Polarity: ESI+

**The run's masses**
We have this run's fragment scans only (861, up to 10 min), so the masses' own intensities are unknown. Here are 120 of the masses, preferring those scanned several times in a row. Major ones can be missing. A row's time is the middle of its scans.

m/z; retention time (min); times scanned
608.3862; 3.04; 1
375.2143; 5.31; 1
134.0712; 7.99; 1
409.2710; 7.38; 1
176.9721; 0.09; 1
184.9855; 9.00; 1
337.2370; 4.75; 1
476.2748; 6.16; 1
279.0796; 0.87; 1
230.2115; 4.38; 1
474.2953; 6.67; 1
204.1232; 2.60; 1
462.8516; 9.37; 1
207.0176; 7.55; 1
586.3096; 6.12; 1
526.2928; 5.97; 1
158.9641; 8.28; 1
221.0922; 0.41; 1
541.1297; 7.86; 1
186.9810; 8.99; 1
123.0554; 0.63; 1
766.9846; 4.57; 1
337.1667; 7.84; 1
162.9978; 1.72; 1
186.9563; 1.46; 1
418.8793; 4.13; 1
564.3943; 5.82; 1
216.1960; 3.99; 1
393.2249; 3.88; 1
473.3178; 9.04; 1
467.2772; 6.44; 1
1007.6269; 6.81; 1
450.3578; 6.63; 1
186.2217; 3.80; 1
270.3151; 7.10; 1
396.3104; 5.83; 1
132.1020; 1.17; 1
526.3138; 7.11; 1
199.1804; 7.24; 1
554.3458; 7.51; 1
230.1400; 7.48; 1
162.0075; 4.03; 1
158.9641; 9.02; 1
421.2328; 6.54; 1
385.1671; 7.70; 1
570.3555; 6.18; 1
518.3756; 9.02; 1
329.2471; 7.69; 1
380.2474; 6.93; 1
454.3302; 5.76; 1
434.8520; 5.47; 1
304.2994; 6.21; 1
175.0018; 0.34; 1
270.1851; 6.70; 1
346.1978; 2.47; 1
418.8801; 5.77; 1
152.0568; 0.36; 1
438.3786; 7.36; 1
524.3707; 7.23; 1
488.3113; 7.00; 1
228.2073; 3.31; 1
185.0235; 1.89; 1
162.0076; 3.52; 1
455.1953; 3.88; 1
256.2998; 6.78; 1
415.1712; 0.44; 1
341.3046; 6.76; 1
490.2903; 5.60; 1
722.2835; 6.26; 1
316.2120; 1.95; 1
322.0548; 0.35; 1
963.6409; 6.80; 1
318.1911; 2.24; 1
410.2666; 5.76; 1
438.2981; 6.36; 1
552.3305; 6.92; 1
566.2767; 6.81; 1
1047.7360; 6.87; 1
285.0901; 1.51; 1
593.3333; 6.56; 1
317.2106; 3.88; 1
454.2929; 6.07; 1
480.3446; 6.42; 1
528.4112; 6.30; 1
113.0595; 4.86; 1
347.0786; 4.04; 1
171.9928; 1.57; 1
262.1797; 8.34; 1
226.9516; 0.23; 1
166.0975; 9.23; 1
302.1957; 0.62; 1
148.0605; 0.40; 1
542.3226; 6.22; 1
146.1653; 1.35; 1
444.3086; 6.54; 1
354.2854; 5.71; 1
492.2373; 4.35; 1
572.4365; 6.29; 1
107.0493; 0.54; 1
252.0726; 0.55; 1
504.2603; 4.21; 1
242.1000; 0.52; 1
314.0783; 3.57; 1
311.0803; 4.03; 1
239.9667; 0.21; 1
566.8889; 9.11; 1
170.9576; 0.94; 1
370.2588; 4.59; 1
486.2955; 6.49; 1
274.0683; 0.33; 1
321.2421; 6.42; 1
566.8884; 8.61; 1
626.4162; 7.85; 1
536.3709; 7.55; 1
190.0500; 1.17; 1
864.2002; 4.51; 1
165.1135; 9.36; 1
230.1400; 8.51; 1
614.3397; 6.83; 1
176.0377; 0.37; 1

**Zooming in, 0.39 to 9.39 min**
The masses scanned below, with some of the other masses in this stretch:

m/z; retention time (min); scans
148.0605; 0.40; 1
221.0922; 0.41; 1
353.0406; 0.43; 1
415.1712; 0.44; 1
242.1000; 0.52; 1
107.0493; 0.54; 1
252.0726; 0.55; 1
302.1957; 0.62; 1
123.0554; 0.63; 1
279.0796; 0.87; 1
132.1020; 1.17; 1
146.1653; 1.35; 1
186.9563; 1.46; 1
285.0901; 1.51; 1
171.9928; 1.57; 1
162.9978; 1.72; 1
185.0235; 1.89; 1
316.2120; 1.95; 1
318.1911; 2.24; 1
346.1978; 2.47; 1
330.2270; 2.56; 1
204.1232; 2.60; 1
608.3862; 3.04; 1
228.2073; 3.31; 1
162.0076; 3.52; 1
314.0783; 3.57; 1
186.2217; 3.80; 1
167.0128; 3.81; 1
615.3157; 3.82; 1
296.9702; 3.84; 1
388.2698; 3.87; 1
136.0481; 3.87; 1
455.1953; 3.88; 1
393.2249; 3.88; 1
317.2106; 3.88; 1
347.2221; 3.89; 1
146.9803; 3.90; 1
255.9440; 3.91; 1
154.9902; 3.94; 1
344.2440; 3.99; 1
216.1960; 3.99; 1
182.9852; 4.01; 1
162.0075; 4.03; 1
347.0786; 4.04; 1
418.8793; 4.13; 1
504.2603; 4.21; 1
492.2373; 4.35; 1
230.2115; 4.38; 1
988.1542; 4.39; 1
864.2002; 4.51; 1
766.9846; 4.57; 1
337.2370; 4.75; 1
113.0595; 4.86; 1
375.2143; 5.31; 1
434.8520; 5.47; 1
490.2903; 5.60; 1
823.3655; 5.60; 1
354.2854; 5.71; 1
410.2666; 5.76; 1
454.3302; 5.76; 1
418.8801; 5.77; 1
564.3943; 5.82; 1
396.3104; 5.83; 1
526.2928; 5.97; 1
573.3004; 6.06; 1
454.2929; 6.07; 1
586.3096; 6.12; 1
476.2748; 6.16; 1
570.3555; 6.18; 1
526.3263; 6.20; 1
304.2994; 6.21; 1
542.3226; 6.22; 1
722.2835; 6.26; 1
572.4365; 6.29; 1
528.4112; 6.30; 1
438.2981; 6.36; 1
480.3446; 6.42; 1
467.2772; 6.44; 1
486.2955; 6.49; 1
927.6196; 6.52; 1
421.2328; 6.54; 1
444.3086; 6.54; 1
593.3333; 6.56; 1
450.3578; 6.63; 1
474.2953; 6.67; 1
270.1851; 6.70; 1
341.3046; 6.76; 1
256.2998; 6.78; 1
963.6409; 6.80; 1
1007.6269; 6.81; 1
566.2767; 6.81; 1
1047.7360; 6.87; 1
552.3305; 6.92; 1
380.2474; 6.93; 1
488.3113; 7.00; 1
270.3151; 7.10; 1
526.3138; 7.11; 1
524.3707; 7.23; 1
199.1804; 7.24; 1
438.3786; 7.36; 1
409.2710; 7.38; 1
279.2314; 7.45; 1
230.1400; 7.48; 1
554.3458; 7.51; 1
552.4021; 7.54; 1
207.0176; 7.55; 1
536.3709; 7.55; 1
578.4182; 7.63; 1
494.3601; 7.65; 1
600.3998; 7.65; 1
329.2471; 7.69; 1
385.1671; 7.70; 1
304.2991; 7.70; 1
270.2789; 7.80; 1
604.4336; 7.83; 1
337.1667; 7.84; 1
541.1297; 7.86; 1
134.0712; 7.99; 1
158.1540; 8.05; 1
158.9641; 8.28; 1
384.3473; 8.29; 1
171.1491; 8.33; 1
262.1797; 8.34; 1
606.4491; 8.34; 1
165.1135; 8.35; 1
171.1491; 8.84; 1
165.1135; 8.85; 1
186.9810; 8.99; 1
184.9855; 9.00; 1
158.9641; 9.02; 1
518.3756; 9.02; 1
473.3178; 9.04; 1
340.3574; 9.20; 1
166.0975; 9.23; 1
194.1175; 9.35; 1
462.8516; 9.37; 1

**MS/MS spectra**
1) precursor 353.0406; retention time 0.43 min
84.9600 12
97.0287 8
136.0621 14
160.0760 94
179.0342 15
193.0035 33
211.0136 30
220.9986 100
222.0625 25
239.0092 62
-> Neutral losses: C5H8O4 to 220.9986. By mass alone: 136.0621 C5H6N5+, 97.0287 C5H5O2+.

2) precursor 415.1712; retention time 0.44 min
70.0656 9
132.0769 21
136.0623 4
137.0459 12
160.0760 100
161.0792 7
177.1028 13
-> By mass alone: 137.0459 C5H5N4O+, 70.0656 C4H8N+.

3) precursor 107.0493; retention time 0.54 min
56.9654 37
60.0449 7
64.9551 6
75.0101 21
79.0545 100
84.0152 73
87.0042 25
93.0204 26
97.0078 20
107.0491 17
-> Neutral losses: CO to 79.0545. Ion formula C7H7O+; adduct and structure open. Some main peaks are unassigned, so the spectrum may be mixed.

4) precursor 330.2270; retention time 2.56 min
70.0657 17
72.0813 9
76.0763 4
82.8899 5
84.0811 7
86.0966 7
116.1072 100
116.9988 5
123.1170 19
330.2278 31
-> Fragments: 123.1170 C9H15+, 116.1072 C6H14NO+, 72.0813 C4H10N+, 70.0657 C4H8N+. Best ion formula, uncertain: C17H32NO5+. Estimated probability 0.58.

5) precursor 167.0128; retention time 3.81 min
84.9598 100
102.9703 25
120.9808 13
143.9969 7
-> Reads as inorganic or metal-containing ion. Estimated probability 0.80.

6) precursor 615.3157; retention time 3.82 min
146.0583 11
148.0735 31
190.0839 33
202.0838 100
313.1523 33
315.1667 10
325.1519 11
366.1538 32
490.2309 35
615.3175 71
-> [M+Na]+ of C33H44N4O6; best candidate, uncertain: Urobilinogen, CCC1=C(C)C(Cc2[nH]c(Cc3[nH]c(CC4NC(=O)C(C)=C4CC)c(C)c3CCC(=O)O)c(CCC(=O)O)c2C)NC1=O. Estimated probability 0.68. Class: Tetrapyrroles and derivatives.
Ranked candidates for C33H44N4O6 [M+Na]+: Urobilinogen, CCC1=C(C)C(Cc2[nH]c(Cc3[nH]c(CC4NC(=O)C(C)=C4CC)c(C)c3CCC(=O)O)c(CCC(=O)O)c2C)NC1=O (0.68); CCC1=C(C)C(Cc2[nH]c(Cc3[nH]c(CC4NC(=O)C(CC)=C4C)c(C)c3CCC(=O)O)c(CCC(=O)O)c2C)NC1=O (0.08); other (0.24)

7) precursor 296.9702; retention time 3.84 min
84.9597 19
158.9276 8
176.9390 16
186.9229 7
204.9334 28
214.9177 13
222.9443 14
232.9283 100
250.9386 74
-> Reads as inorganic or metal-containing ion. Estimated probability 0.80.

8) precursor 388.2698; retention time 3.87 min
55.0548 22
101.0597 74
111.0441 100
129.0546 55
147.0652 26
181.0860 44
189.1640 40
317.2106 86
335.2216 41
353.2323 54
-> Neutral losses: H2O + NH3 to 353.2323. Assigned product ions: 317.2106 C20H29O3+, 111.0441 C6H7O2+, 101.0597 C5H9O2+. [M+NH4]+ of C20H34O6; best candidate, uncertain: 6-keto-PGF1a, CCCCCC(O)C=CC1C(O)CC(O)C1CC(=O)CCCCC(=O)O. Estimated probability 0.60. Class: Fatty Acyls.
Ranked candidates for C20H34O6 [M+NH4]+: 6-keto-PGF1a, CCCCCC(O)C=CC1C(O)CC(O)C1CC(=O)CCCCC(=O)O (0.60); CCCCCC(O)C=CC1C(O)CC2OC(C(O)CCCC(=O)O)CC21 (0.05); CCCCCC=CCC(O)C=CC(O)C1CC(O)C(CCCC(=O)O)O1 (0.04); other (0.31)

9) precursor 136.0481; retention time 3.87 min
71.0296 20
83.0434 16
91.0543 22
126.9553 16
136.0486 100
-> Ion formula C4H7N3NaO+; adduct and structure open. This ion alone may not settle the call.

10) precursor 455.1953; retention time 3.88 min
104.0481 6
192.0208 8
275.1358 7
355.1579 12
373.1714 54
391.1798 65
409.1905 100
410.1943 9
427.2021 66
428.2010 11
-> Neutral losses: CH2O2 to 409.1905, CH2O2 + H2O to 391.1798. Ranked ion formulas (unconfirmed): C28H27N2O4+ 0.25.

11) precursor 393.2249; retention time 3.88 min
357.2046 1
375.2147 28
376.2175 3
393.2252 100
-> Appears at about the same time as scan 8, and the two masses fit one molecule, C20H34O6, as [M+NH4]+ there and [M+Na]+ here. Neutral losses: H2O to 375.2147. [M+Na]+ of C20H34O6; best candidate, uncertain: 6-keto-PGF1a, CCCCCC(O)C=CC1C(O)CC(O)C1CC(=O)CCCCC(=O)O. Estimated probability 0.65. Class: Fatty Acyls.
Ranked candidates for C20H34O6 [M+Na]+: 6-keto-PGF1a, CCCCCC(O)C=CC1C(O)CC(O)C1CC(=O)CCCCC(=O)O (0.65); TXB2, CCCCCC(O)C=CC1OC(O)CC(O)C1CC=CCCCC(=O)O (0.12); 19R-Hydroxy-PGE1, CC(O)CCCC(O)C=CC1C(O)CC(=O)C1CCCCCCC(=O)O (0.06); other (0.17)

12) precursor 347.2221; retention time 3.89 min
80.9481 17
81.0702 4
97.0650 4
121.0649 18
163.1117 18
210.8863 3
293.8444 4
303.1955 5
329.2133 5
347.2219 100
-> Ion C21H31O4+, likely [M+H]+ of C21H30O4; structure open. Estimated probability 0.71.

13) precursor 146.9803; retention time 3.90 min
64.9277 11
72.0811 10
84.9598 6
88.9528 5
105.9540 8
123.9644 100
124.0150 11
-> Reads as inorganic or metal-containing ion. A better scan would help confirm this. Estimated probability 0.78.

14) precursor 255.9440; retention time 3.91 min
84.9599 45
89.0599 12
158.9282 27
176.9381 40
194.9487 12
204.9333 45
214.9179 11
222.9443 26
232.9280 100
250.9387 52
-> Reads as inorganic or metal-containing ion. Estimated probability 0.80.

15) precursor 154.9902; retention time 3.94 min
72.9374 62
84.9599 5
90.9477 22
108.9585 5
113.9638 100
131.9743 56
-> Reads as inorganic or metal-containing ion. Estimated probability 0.80.

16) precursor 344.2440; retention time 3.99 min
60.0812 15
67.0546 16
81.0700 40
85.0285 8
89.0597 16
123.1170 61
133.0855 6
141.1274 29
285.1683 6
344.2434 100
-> Ion C18H34NO5+, likely [M+H]+ of C18H33NO5; structure open. Estimated probability 0.83.

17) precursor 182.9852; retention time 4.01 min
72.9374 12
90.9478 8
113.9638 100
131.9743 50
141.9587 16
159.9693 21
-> Reads as inorganic or metal-containing ion. Estimated probability 0.80.

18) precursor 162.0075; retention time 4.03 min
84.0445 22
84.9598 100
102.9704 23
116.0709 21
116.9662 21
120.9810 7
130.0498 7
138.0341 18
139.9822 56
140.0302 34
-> Reads as inorganic or metal-containing ion. Estimated probability 0.80.

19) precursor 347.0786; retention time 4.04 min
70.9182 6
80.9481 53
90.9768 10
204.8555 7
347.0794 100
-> Ion formula C13H16N4NaO4S+; adduct and structure open. This ion alone may not settle the call.

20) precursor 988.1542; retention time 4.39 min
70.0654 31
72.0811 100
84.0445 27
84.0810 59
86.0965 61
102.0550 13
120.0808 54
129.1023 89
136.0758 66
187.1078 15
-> By mass alone: 136.0758 C8H10NO+, 129.1023 C6H13N2O+, 86.0965 C5H12N+, 84.0810 C5H10N+, 72.0811 C4H10N+.

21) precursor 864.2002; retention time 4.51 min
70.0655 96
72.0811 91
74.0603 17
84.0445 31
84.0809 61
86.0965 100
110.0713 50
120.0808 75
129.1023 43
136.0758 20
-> By mass alone: 120.0808 C8H10N+, 86.0965 C5H12N+, 84.0809 C5H10N+, 72.0811 C4H10N+, 70.0655 C4H8N+.

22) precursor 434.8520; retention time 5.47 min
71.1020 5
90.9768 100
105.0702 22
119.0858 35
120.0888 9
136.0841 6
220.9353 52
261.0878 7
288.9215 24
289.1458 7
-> By mass alone: 119.0858 C9H11+, 105.0702 C8H9+.

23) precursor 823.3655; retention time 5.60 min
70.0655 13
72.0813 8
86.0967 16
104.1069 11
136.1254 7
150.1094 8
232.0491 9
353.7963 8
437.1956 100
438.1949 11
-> By mass alone: 104.1069 C5H14NO+, 86.0967 C5H12N+, 72.0813 C4H10N+, 70.0655 C4H8N+.

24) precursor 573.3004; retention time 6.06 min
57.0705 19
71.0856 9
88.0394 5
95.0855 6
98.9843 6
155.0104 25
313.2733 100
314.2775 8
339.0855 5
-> Probably LPI 16:0, C25H49O12P, as [M+H]+. Estimated probability 0.79.

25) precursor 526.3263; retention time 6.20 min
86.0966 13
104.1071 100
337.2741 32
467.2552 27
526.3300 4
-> Fragment formulas: 467.2552 C23H41NaO6P+, 337.2741 C21H37O3+, 104.1071 C5H14NO+, 86.0966 C5H12N+. Ion C26H50NNaO6P+, likely [M+Na]+ of C26H50NO6P; structure open. Estimated probability 0.74. Class: Glycerophospholipids.

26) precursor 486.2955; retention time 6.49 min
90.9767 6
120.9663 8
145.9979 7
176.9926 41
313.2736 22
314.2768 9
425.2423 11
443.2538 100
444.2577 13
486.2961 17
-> Probably LPE O-18:2, C23H46NO6P, as [M+Na]+. Estimated probability 0.84.

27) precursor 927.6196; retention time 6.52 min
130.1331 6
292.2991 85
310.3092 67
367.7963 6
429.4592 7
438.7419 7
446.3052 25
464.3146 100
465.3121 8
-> Appears at about the same time as scan 26, and the two masses fit one molecule, C23H46NO6P, as [M+Na]+ there and [2M+H]+ here. Probably LPE O-18:2, C23H46NO6P, as [2M+H]+. This ion alone may not settle the call. Estimated probability 0.73.

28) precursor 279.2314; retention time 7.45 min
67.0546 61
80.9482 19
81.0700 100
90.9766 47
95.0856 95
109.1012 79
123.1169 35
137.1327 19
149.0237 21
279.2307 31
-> Assigned ions: 95.0856 C7H11+, 81.0700 C6H9+. Ion formula C18H31O2+; adduct and structure open. Estimated probability 1.00.

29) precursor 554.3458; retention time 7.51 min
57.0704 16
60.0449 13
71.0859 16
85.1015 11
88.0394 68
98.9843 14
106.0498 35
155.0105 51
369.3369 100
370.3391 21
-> Lipid LPS 20:0 (C26H52NO9P, [M+H]+); chains and positions are not fixed. Estimated probability 0.95.

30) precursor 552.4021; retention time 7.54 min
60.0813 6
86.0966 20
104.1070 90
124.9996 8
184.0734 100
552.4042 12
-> Level 3: LPC 20:0 | C28H58NO7P | [M+H]+. Branching and the place of the chain on the backbone are not determined.

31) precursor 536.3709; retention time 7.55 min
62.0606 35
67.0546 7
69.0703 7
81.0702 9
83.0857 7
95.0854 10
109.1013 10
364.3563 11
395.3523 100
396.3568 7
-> LPE 22:1, C27H54NO7P, [M+H]+; lysophosphatidylethanolamine by its class-specific fragments. Double-bond position and branching are not determined.

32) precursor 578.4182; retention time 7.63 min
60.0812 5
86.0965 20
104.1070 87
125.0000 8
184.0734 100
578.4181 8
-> Level 3: LPC 22:1 | C30H60NO7P | [M+H]+. Double-bond position and branching are not determined.

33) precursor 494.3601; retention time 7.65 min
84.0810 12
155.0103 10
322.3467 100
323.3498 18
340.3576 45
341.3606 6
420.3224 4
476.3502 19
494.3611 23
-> Assigned product ions: 476.3502 C25H51NO5P+, 340.3576 C22H46NO+, 322.3467 C22H44N+, 155.0103 C3H8O5P+. Lipid LPE O-20:1 (C25H52NO6P, [M+H]+), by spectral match. Double-bond position and branching are not determined.

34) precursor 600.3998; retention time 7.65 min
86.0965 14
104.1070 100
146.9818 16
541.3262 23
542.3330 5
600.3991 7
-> Appears at about the same time as scan 32, and the two masses fit one molecule, C30H60NO7P, as [M+H]+ there and [M+Na]+ here. Lipid LPC 22:1 (C30H60NO7P, [M+Na]+); chains and positions are not fixed. Estimated probability 0.93.

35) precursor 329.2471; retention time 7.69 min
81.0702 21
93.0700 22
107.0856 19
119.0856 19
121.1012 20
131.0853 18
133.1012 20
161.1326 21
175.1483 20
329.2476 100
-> Ion formula C22H33O2+; adduct and structure open. Estimated probability 1.00.

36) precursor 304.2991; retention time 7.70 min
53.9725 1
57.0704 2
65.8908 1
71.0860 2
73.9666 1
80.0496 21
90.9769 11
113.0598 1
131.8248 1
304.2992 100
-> Cetylpyridinium, CCCCCCCCCCCCCCCC[n+]1ccccc1 or a close isomer (C21H38N, [M]+). Estimated probability 0.93. Class: Pyridines and derivatives.

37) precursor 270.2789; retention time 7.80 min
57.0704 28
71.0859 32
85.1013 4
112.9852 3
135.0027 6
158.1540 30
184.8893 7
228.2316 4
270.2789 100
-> Ion C17H36NO+, likely [M+H]+ of C17H35NO; structure open. Estimated probability 0.96.
Ranked candidates for C17H35NO [M+H]+: N,N-bis(2-ethylhexyl)formamide, CCCCC(CC)CN(C=O)CC(CC)CCCC (0.21); N,N-dioctylformamide, CCCCCCCCN(C=O)CCCCCCCC (0.06); N-octylnonanamide, CCCCCCCCNC(=O)CCCCCCCC (0.04); other (0.69)

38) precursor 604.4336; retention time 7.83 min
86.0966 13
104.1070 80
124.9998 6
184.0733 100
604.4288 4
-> Assigned ions: 184.0733 C5H15NO4P+, 124.9998 C2H6O4P+, 104.1070 C5H14NO+, 86.0966 C5H12N+. Lipid: LPC 24:2 (C32H62NO7P, [M+H]+). Double-bond position and branching are not determined.

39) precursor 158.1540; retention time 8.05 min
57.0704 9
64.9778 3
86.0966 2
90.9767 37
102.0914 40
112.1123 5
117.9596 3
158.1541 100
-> Ion C9H20NO+, likely [M+H]+ of C9H19NO; structure open. Estimated probability 0.90.

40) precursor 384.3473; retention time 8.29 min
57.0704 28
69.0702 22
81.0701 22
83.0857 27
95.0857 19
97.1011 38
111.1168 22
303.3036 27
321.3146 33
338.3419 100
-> Ion C23H46NO3+, likely [M+H]+ of C23H45NO3; structure open. Estimated probability 0.94.
Ranked candidates for C23H45NO3 [M+H]+: 23-amino-23-oxotricosanoic acid, NC(=O)CCCCCCCCCCCCCCCCCCCCCC(=O)O (0.14); other (0.86)

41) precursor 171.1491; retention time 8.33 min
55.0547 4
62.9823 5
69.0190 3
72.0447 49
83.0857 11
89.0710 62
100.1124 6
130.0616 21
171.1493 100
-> Ion C9H19N2O+, likely [M+H]+ of C9H18N2O; structure open. Estimated probability 0.94.

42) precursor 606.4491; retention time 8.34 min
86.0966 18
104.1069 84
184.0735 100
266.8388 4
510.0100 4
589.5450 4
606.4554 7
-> lysophosphatidylcholine; LPC 24:1; C32H64NO7P; [M+H]+. The chain is known only by its carbons and double bonds.

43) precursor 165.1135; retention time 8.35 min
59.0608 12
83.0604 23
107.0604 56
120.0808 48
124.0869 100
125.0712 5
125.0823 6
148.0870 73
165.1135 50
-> Ion formula C8H13N4+; adduct and structure open. Estimated probability 1.00.

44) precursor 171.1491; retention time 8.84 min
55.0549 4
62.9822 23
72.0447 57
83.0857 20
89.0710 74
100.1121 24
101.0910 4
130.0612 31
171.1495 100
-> Ion C9H19N2O+, likely [M+H]+ of C9H18N2O; structure open. Estimated probability 0.95.

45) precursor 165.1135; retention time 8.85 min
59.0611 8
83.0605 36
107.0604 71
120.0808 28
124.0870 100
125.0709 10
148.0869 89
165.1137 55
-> Assigned ions: 148.0869 C8H10N3+, 124.0870 C6H10N3+, 107.0604 C6H7N2+, 83.0605 C4H7N2+, 59.0611 C2H7N2+. Ion formula C8H13N4+; adduct and structure open. Estimated probability 1.00.

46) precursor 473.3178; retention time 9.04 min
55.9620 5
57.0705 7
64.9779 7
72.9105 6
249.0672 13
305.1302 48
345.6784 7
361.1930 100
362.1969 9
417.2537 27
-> Assigned product ions: 361.1930 C21H30O3P+, 305.1302 C17H22O3P+. Ion C29H46O3P+, likely [M+H]+ of C29H45O3P; structure open. Estimated probability 0.92. Class: Benzene and substituted derivatives.
Ranked candidates for C29H45O3P [M+H]+: CC(C)(C)c1ccc(OP(C)(=O)Oc2ccc(C(C)(C)C)cc2C(C)(C)C)c(C(C)(C)C)c1 (0.25); bis(2,4-ditert-butylphenyl) methyl phosphite, COP(Oc1ccc(C(C)(C)C)cc1C(C)(C)C)Oc1ccc(C(C)(C)C)cc1C(C)(C)C (0.14); Cc1cc(C(C)(C)C)c(OP(O)Oc2ccc(C(C)(C)C)cc2C(C)(C)C)c(C(C)(C)C)c1 (0.11); other (0.50)

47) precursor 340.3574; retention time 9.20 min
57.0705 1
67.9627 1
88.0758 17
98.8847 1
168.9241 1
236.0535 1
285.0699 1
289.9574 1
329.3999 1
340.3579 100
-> Ion formula C22H46NO+; adduct and structure open. Estimated probability 0.91.
Ranked candidates for C22H45NO [M+H]+: Docosanamide, CCCCCCCCCCCCCCCCCCCCCC(N)=O (0.16); 4-octadecylmorpholine, CCCCCCCCCCCCCCCCCCN1CCOCC1 (0.08); 4-(16-methylheptadecyl)morpholine, CC(C)CCCCCCCCCCCCCCCN1CCOCC1 (0.04); other (0.72)

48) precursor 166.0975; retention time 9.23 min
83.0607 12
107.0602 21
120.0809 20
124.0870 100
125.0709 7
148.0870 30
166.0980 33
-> Ion C8H12N3O+, likely [M+H]+ of C8H11N3O; structure open. Estimated probability 0.97.

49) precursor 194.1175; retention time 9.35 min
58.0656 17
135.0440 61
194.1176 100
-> Ion C11H16NO2+, likely [M+H]+ of C11H15NO2; structure open. Estimated probability 0.91.
Ranked candidates for C11H15NO2 [M+H]+: 1,3-Benzodioxolylbutanamine, CCC(N)Cc1ccc2c(c1)OCO2 (0.22); 3-[[ethyl(methyl)amino]methyl]benzoic acid, CCN(C)Cc1cccc(C(=O)O)c1 (0.05); other (0.73)

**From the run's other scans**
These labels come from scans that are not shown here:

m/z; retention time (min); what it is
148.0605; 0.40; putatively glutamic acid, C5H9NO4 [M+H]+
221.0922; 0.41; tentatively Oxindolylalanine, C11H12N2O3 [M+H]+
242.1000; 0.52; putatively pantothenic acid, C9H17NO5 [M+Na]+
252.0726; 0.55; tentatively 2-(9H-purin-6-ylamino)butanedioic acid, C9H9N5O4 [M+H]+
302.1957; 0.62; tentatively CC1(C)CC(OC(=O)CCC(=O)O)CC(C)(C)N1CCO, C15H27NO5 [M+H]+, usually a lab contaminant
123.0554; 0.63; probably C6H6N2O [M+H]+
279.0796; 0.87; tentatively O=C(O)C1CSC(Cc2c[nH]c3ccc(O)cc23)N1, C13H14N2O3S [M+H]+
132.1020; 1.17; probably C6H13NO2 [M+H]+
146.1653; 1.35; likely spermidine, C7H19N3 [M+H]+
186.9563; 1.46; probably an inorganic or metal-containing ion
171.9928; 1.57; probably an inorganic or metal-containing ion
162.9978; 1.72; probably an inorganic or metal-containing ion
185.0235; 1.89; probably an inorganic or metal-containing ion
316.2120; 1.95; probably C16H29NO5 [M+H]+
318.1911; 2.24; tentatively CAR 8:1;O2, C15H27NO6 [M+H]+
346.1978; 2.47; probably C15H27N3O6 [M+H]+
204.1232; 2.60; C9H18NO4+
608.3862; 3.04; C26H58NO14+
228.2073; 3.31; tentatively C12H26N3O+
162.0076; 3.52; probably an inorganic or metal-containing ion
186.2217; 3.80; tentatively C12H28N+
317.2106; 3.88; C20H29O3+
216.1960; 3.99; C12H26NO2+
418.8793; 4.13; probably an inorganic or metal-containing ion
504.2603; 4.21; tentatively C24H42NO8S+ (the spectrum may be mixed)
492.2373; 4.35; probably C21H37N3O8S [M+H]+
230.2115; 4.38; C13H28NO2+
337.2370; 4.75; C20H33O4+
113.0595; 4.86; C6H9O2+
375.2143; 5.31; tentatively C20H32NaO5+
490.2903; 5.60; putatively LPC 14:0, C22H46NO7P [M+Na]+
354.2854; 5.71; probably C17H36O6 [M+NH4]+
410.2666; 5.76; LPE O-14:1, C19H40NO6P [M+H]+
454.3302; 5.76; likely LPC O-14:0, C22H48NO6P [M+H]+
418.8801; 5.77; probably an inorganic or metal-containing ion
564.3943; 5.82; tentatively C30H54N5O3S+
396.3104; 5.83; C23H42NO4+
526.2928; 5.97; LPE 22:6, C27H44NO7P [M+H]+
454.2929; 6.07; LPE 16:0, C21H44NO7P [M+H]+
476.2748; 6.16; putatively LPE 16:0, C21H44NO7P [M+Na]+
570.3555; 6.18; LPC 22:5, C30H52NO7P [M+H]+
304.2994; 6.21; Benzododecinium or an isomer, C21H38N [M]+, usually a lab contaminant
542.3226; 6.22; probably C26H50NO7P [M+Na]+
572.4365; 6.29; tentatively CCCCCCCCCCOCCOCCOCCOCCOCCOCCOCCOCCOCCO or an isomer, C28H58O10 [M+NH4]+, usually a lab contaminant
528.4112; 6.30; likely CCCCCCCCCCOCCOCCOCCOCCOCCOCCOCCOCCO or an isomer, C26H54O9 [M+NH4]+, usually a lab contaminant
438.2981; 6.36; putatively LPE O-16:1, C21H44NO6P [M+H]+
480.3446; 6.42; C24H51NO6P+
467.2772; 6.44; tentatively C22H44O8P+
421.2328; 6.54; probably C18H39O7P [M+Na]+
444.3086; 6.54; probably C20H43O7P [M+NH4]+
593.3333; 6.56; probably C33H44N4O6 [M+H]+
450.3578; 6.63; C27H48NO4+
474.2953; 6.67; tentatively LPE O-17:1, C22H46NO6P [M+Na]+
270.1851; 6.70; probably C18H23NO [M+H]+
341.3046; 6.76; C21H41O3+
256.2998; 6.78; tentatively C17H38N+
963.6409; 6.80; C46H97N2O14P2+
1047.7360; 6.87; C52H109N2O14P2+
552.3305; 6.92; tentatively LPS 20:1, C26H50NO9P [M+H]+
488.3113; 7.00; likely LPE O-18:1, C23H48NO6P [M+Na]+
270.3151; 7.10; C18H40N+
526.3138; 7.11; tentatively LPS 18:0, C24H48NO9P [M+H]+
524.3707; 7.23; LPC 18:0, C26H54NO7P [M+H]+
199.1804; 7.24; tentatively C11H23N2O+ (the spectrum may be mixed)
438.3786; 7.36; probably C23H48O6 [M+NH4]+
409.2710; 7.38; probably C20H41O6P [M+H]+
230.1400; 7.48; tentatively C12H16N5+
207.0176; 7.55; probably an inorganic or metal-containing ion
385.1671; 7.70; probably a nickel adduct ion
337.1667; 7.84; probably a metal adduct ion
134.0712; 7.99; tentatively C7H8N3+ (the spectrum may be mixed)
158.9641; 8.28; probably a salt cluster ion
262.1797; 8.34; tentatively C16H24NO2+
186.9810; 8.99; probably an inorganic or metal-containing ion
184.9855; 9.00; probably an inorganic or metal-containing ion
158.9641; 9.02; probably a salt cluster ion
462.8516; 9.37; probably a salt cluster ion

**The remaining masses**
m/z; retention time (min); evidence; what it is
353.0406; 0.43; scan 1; unknown
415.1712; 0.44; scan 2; unknown
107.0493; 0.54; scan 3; probably C7H7O+ (the spectrum may be mixed)
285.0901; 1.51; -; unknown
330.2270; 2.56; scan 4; tentatively C17H32NO5+
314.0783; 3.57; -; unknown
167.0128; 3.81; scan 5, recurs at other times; probably an inorganic or metal-containing ion (perhaps background, or a peak's tail)
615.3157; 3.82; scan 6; tentatively Urobilinogen, C33H44N4O6 [M+Na]+
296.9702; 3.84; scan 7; probably an inorganic or metal-containing ion
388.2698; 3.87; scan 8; tentatively 6-keto-PGF1a, C20H34O6 [M+NH4]+
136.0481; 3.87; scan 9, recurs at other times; probably C4H7N3NaO+ (perhaps background, or a peak's tail)
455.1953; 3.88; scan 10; unknown
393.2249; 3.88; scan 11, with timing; probably [M+Na]+ of the molecule that gives 388.2698 (tentatively 6-keto-PGF1a)
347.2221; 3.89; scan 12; probably C21H30O4 [M+H]+
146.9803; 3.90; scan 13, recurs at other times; probably an inorganic or metal-containing ion (perhaps background, or a peak's tail)
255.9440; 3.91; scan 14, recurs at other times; probably an inorganic or metal-containing ion (perhaps background, or a peak's tail)
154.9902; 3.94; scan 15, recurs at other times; probably an inorganic or metal-containing ion (perhaps background, or a peak's tail)
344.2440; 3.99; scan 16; probably C18H33NO5 [M+H]+
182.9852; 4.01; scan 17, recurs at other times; probably an inorganic or metal-containing ion (perhaps background, or a peak's tail)
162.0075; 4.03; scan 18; probably an inorganic or metal-containing ion
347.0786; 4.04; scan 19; probably C13H16N4NaO4S+
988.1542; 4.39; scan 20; unknown
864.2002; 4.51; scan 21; unknown
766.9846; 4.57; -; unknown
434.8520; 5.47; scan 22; unknown
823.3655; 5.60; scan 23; unknown
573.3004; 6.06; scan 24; likely LPI 16:0, C25H49O12P [M+H]+
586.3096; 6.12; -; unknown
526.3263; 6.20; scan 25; probably C26H50NO6P [M+Na]+
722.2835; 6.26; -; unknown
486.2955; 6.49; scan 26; likely LPE O-18:2, C23H46NO6P [M+Na]+
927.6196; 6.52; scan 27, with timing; probably [2M+H]+ of the molecule that gives 486.2955 (likely LPE O-18:2)
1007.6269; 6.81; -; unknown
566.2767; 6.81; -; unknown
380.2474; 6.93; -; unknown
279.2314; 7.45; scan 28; C18H31O2+
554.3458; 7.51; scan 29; LPS 20:0, C26H52NO9P [M+H]+
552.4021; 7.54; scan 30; LPC 20:0, C28H58NO7P [M+H]+
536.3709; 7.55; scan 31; LPE 22:1, C27H54NO7P [M+H]+
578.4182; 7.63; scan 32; LPC 22:1, C30H60NO7P [M+H]+
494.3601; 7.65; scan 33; putatively LPE O-20:1, C25H52NO6P [M+H]+
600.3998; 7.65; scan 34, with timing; probably [M+Na]+ of the molecule that gives 578.4182 (LPC 22:1)
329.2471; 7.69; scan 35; C22H33O2+
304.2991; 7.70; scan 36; Cetylpyridinium or an isomer, C21H38N [M]+, usually a lab contaminant
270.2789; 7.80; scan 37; probably C17H35NO [M+H]+
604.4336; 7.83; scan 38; LPC 24:2, C32H62NO7P [M+H]+
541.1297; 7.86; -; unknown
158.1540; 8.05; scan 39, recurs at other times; probably C9H19NO [M+H]+ (perhaps background, or a peak's tail)
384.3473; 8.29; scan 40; probably C23H45NO3 [M+H]+
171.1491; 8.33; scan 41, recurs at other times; probably C9H18N2O [M+H]+ (perhaps background, or a peak's tail)
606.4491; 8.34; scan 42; LPC 24:1, C32H64NO7P [M+H]+
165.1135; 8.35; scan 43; C8H13N4+
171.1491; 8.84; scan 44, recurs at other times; probably C9H18N2O [M+H]+ (perhaps background, or a peak's tail)
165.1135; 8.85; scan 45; C8H13N4+
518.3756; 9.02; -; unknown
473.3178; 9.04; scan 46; probably C29H45O3P [M+H]+
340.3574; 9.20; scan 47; C22H46NO+
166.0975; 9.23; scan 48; probably C8H11N3O [M+H]+
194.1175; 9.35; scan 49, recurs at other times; probably C11H15NO2 [M+H]+ (perhaps background, or a peak's tail)

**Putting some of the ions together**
- At 3.87 min, 2 masses probably come from one molecule, tentatively 6-keto-PGF1a (C20H34O6): 388.2698 [M+NH4]+ and 393.2249 [M+Na]+.
- At 6.49 min, 2 masses probably come from one molecule, likely LPE O-18:2 (C23H46NO6P): 486.2955 [M+Na]+ and 927.6196 [2M+H]+.
- At 7.63 min, 2 masses probably come from one molecule, LPC 22:1 (C30H60NO7P): 578.4182 [M+H]+ and 600.3998 [M+Na]+.